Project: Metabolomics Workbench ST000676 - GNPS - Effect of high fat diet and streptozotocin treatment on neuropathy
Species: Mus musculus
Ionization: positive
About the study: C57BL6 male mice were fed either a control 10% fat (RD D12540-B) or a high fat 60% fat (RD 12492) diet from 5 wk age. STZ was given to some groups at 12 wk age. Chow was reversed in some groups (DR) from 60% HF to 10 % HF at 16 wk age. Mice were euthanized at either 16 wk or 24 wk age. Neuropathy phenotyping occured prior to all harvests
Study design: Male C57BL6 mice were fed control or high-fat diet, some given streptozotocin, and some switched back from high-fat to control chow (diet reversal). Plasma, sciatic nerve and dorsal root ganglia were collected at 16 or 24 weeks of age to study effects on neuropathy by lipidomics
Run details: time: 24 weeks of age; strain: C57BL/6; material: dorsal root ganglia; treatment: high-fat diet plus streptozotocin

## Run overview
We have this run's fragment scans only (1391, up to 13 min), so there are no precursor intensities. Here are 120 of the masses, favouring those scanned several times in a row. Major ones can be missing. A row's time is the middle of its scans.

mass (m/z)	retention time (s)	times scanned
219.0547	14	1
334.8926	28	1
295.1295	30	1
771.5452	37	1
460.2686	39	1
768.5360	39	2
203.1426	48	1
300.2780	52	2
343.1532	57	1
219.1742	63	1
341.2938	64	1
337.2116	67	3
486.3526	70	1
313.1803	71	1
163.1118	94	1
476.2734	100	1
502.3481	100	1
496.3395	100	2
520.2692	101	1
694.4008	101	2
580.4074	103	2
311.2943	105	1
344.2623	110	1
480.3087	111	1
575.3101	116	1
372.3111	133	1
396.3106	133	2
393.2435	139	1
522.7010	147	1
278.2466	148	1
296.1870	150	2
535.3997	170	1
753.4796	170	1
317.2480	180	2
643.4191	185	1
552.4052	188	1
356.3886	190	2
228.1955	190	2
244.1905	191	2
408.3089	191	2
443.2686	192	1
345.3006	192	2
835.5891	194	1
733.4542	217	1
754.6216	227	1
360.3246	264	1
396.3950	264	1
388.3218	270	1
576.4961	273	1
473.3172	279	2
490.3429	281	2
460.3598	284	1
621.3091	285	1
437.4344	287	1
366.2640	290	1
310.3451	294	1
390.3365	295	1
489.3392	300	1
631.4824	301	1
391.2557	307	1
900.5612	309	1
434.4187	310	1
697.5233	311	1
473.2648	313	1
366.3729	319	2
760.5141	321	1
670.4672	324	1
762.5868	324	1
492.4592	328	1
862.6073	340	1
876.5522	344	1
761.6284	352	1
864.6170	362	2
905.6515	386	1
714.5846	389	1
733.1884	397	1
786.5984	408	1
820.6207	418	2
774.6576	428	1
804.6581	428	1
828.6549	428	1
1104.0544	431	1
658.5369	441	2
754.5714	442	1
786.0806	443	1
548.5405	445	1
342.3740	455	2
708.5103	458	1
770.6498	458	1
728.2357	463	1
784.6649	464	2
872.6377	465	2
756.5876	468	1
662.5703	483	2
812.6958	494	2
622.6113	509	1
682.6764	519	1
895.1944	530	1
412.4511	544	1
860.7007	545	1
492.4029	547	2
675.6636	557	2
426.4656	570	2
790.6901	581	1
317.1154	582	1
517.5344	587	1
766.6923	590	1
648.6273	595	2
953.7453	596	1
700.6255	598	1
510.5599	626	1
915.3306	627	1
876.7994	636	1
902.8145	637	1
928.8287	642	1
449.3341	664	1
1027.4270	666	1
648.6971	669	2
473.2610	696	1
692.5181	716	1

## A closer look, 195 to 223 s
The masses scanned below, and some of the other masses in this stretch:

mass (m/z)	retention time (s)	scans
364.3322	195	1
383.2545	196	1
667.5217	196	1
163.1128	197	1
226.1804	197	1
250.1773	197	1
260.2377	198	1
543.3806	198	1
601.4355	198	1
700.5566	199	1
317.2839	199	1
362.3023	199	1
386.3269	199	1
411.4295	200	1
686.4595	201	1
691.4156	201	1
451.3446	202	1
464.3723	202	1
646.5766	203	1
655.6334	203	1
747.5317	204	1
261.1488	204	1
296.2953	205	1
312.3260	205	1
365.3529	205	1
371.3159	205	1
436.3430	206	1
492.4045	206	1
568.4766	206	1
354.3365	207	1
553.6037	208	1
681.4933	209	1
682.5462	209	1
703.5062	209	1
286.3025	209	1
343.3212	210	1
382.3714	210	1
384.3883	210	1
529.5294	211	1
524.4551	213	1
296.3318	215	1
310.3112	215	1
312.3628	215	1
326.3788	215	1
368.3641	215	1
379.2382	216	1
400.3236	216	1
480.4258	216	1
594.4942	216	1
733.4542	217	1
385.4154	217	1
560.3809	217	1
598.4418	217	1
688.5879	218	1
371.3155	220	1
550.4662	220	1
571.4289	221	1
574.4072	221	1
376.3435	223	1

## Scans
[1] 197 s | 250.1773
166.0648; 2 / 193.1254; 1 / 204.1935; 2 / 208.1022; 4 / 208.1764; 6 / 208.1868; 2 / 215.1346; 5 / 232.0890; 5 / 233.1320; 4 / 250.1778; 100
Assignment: Composition C13H25NNaO2+; not identified further. This ion alone may not settle the call.

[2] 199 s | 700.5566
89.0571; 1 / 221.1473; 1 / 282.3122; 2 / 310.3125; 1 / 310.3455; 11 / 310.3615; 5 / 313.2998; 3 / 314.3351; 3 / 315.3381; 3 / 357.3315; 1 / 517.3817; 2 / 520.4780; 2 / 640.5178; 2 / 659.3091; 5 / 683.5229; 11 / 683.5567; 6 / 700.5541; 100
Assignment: Tentative composition C36H78NO11+. A better scan would help confirm this.

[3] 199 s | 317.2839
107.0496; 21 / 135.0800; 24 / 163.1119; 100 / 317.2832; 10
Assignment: Tentative composition C22H37O+. Confidence 0.75.
Fragment ions: m/z 317.2832 C22H37O+ precursor; m/z 163.1119 C11H15O+; m/z 135.0800 C9H11O+; m/z 107.0496 C7H7O+

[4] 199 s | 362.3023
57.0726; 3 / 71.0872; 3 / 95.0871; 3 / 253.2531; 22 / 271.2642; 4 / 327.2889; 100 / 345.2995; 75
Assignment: Tentative composition C21H41NNaO2+. This ion alone may not settle the call. Confidence 0.86.
Fragment ions: m/z 271.2642 C17H35O2+ (C4H6NNa lost); m/z 253.2531 C17H33O+

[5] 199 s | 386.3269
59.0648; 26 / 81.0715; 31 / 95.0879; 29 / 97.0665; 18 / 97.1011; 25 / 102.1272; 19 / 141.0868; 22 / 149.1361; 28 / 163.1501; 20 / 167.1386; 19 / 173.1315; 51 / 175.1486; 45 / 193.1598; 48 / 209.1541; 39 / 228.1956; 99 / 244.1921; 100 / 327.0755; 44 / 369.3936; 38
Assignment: Candidate ion formulas, none certain: C22H44NO4+, score 0.63. Under C22H44NO4+: fragments: 244.1921 C13H26NO3+, 228.1956 C13H26NO2+, 209.1541 C13H21O2+, 193.1598 C13H21O+, 175.1486 C13H19+, 173.1315 C13H17+, 102.1272 C6H16N+, 97.1011 C7H13+.

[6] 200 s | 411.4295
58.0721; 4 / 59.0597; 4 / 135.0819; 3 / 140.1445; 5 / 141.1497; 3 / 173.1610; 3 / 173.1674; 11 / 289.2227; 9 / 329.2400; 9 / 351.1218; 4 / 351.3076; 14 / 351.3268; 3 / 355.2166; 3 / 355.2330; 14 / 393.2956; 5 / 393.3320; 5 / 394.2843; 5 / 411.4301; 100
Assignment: By mass alone: 140.1445 C9H18N+, 59.0597 C2H7N2+.

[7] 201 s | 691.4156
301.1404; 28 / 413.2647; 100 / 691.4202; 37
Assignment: Composition C40H60NaO8+; not identified further. A better scan would help confirm this. Confidence 0.92.
Fragment ions: m/z 691.4202 C40H60NaO8+ precursor; m/z 413.2647 C24H38NaO4+; m/z 301.1404 C16H22NaO4+

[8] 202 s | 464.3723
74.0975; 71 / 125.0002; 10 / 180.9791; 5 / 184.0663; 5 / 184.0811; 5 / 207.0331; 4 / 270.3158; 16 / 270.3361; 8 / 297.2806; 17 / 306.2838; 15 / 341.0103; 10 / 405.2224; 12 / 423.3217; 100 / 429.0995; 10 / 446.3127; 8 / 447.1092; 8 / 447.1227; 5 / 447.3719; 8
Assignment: Tentative composition C28H50NO4+. A better scan would help confirm this.

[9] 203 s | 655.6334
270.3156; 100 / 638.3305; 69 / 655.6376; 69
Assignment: Tentative composition C40H83N2O4+. This ion alone may not settle the call. Confidence 0.55.
Fragment ions: m/z 655.6376 C40H83N2O4+ precursor; m/z 270.3156 C18H40N+

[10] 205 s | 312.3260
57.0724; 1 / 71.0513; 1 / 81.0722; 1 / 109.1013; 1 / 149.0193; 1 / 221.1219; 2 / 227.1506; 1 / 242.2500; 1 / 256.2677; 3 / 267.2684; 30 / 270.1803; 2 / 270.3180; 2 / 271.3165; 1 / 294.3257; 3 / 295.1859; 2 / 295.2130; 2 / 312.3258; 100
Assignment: Candidate ion formulas, none certain: C20H42NO+, score 0.11. Losses from the precursor: C2H7N to 267.2684.

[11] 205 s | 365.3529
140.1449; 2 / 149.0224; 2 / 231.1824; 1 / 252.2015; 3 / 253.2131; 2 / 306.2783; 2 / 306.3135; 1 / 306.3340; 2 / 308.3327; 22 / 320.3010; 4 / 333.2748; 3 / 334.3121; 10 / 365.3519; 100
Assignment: Composition C23H45N2O+; not identified further. A better scan would help confirm this. Confidence 0.95.
Fragment ions: m/z 365.3519 C23H45N2O+ precursor; m/z 334.3121 C22H40NO+ (CH5N lost); m/z 308.3327 C21H42N+ (C2H3NO lost); m/z 306.2783 C20H36NO+ (C3H9N lost)

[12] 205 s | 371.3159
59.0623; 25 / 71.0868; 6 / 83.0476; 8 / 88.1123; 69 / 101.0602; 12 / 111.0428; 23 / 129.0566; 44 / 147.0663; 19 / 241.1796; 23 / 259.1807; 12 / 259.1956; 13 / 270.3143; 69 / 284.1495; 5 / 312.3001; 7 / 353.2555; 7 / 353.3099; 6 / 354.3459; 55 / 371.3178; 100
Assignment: C22H43O4+; most likely C22H42O4 as [M+H]+. No structure assigned.

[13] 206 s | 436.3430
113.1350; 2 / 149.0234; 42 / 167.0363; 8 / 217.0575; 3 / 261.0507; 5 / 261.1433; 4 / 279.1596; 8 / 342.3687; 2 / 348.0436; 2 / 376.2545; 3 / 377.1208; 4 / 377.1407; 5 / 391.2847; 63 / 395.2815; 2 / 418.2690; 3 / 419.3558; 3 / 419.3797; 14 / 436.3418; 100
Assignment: Tentative composition C26H46NO4+. Confidence 0.81. Class: Benzene and substituted derivatives. A better scan would help confirm this.
Fragment ions: m/z 436.3418 C26H46NO4+ precursor; m/z 391.2847 C24H39O4+ (C2H7N lost); m/z 279.1596 C16H23O4+; m/z 149.0234 C8H5O3+
Candidates for C26H42O4 [M+NH4]+, with the chance of each: Diisononyl phthalate, CC(C)CCCCCCOC(=O)c1ccccc1C(=O)OCCCCCCC(C)C: 28%; Dinonyl phthalate, CCCCCCCCCOC(=O)c1ccccc1C(=O)OCCCCCCCCC: 7%; 2-octadecoxycarbonylbenzoic acid, CCCCCCCCCCCCCCCCCCOC(=O)c1ccccc1C(=O)O: 7%; Octyl decyl phthalate, CCCCCCCCCCOC(=O)c1ccccc1C(=O)OCCCCCCCC: 5%; not listed: 53%

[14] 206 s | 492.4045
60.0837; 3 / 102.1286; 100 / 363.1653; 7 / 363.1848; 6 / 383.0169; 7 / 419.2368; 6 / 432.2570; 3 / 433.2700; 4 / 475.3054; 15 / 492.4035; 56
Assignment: Tentative composition C30H54NO4+. A better scan would help confirm this. Confidence 0.80.

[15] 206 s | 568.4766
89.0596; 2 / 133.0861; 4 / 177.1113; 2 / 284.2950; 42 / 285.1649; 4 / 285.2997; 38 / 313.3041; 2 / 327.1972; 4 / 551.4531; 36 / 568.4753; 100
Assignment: Tentative composition C30H66NO8+. Confidence 0.82.
Fragment ions: m/z 568.4753 C30H66NO8+ precursor; m/z 551.4531 C30H63O8+ (NH3 lost); m/z 284.2950 C18H38NO+

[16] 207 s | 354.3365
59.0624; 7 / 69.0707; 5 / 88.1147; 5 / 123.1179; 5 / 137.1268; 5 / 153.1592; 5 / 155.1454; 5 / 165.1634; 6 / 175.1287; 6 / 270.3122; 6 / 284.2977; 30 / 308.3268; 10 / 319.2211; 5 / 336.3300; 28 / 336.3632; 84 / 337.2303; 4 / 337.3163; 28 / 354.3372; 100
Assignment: Composition C22H44NO2+; not identified further. A better scan would help confirm this.

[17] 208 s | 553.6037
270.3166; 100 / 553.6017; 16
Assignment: Candidate ion formulas, none certain: C36H77N2O+, score 0.27.

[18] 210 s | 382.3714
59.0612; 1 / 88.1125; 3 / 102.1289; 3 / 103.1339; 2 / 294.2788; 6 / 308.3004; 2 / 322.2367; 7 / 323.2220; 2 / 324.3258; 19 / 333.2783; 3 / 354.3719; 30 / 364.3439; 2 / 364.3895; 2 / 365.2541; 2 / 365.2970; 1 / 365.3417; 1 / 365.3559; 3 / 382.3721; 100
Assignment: By mass alone: 102.1289 C6H16N+, 88.1125 C5H14N+.

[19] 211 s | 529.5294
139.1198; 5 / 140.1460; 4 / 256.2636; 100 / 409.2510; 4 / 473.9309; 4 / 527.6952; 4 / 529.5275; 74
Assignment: Candidate ion formulas, none certain: C32H69N2O3+, score 0.15.

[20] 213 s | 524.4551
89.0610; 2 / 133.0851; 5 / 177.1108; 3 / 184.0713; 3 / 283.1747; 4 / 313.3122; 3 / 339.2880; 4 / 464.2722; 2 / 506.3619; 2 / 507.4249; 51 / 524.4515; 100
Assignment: Tentative composition C28H62NO7+. A better scan would help confirm this. Confidence 0.70.
Fragment ions: m/z 524.4515 C28H62NO7+ precursor; m/z 507.4249 C28H59O7+ (NH3 lost); m/z 283.1747 C12H27O7+
Candidates for C28H58O7 [M+NH4]+, with the chance of each: CCCCCCCCCCCCCCCCOCCOCCOCCOCCOCCOCCO: 25%; not listed: 75%

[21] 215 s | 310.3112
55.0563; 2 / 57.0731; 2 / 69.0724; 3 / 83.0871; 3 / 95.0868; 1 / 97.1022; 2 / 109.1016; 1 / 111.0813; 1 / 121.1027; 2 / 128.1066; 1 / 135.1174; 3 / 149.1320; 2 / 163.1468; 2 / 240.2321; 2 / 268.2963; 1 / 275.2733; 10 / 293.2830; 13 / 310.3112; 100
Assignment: Tentatively the lipid FA 20:1 amide (C20H39NO, [M+H]+). Confidence 0.62.
Fragment ions: m/z 310.3112 C20H40NO+ precursor; m/z 293.2830 C20H37O+ (NH3 lost); m/z 275.2733 C20H35+ (H2O + NH3 lost); m/z 240.2321 C15H30NO+ (C5H10 lost); m/z 149.1320 C11H17+; m/z 135.1174 C10H15+; m/z 128.1066 C7H14NO+; m/z 111.0813 C7H11O+; m/z 109.1016 C8H13+; m/z 97.1022 C7H13+; m/z 95.0868 C7H11+

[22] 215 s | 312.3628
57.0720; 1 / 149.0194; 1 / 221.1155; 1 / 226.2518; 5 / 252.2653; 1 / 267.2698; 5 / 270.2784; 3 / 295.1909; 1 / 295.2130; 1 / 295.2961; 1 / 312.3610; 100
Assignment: Tentative composition C21H46N+.

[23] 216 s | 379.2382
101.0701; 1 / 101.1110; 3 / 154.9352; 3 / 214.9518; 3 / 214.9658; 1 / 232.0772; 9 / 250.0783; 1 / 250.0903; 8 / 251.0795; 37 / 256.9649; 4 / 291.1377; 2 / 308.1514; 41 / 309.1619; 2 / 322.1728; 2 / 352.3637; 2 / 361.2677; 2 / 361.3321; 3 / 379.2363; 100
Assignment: Composition C24H31N2O2+; not identified further. A better scan would help confirm this.

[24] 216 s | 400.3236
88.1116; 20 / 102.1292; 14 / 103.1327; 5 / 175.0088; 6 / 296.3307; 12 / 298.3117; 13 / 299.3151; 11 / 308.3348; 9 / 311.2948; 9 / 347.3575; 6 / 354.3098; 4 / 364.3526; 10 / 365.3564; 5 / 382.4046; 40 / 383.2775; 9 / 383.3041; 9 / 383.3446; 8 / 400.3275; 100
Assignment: By mass alone: 88.1116 C5H14N+.

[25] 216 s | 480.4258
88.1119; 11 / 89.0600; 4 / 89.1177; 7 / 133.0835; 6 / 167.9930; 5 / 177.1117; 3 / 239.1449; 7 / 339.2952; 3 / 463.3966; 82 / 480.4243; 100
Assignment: [M+NH4]+ of C26H54O6; a weak lead is 2-[2-[2-[2-(2-hexadecoxyethoxy)ethoxy]ethoxy]ethoxy]ethanol, CCCCCCCCCCCCCCCCOCCOCCOCCOCCOCCO or something close to it. Confidence 0.60.
Fragment ions: m/z 480.4243 C26H58NO6+ precursor; m/z 463.3966 C26H55O6+ (NH3 lost)

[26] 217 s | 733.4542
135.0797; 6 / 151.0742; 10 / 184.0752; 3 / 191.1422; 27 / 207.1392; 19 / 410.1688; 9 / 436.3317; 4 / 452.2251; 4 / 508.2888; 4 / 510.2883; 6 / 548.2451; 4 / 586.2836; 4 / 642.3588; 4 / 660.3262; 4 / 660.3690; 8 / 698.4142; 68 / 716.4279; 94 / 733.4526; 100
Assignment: Tentative composition C42H61N4O7+. Confidence 0.67. Class: Benzene and substituted derivatives.
Fragment ions: m/z 733.4526 C42H61N4O7+ precursor; m/z 716.4279 C42H58N3O7+ (NH3 lost); m/z 698.4142 C42H56N3O6+ (H2O + NH3 lost); m/z 660.3690 C38H50N3O7+ (C4H11N lost); m/z 436.3317 C28H42N3O+; m/z 410.1688 C22H24N3O5+; m/z 207.1392 C13H19O2+; m/z 151.0742 C7H9N3O+•; m/z 135.0797 C9H11O+

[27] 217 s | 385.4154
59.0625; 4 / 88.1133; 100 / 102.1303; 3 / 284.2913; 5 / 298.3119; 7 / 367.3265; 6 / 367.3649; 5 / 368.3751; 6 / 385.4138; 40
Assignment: Candidate ion formulas, none certain: C24H53N2O+, score 0.12. By mass alone: 88.1133 C5H14N+.

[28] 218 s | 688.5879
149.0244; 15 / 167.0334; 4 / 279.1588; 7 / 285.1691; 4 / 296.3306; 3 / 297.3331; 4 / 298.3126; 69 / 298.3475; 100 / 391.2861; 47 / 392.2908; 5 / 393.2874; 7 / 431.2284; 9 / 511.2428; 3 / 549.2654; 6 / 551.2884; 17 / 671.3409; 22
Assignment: Candidate ion formulas, none certain: C43H78NO5+, score 0.47.

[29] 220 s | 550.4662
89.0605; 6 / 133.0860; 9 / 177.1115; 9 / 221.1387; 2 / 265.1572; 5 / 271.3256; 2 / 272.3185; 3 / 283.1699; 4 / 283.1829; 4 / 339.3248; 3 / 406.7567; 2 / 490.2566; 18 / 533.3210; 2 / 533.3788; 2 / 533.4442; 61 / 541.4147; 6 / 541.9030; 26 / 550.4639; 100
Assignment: Losses from the precursor: NH3 to 533.4442. By mass alone: 89.0605 C4H9O2+.

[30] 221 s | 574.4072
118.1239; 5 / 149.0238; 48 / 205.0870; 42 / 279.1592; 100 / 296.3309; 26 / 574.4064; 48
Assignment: Candidate ion formulas, none certain: C34H56NO6+, score 0.46. By mass alone: 118.1239 C6H16NO+.

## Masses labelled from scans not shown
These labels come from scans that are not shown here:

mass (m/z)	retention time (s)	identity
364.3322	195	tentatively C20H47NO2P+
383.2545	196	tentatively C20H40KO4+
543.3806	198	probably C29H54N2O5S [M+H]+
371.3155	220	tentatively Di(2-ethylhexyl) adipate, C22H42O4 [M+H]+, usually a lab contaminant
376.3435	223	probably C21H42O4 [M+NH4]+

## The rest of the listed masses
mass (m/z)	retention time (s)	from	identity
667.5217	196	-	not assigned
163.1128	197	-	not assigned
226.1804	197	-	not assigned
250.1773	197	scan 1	probably C13H25NNaO2+
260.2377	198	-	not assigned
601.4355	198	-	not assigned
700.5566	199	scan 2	tentatively C36H78NO11+
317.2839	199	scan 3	tentatively C22H37O+
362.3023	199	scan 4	tentatively C21H41NNaO2+
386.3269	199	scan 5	not assigned
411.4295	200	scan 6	not assigned
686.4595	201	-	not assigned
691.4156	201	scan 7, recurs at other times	probably C40H60NaO8+ (perhaps background, or a peak's tail)
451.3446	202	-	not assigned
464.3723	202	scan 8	tentatively C28H50NO4+
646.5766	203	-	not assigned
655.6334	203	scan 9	tentatively C40H83N2O4+
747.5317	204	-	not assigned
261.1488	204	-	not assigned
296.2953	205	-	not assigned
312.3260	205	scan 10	not assigned
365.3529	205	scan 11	probably C23H45N2O+
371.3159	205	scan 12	probably C22H42O4 [M+H]+
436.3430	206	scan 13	tentatively C26H46NO4+
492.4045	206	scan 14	tentatively C30H54NO4+
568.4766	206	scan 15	tentatively C30H66NO8+
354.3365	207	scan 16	probably C22H44NO2+
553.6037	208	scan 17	not assigned
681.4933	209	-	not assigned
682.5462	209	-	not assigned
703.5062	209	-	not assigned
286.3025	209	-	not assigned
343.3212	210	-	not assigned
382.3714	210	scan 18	not assigned
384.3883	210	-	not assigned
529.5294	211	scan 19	not assigned
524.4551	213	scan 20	tentatively C28H62NO7+
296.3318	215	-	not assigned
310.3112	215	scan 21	tentatively FA 20:1 amide, C20H39NO [M+H]+
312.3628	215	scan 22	tentatively C21H46N+
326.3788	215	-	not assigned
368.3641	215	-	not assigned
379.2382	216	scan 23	probably C24H31N2O2+
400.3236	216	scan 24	not assigned
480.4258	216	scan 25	tentatively 2-[2-[2-[2-(2-hexadecoxyethoxy)ethoxy]ethoxy]ethoxy]ethanol or an isomer, C26H54O6 [M+NH4]+, usually a lab contaminant
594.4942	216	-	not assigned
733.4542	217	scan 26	tentatively C42H61N4O7+
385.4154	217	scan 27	not assigned
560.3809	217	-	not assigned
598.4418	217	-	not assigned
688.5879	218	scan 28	not assigned
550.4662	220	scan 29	not assigned
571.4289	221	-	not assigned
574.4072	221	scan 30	not assigned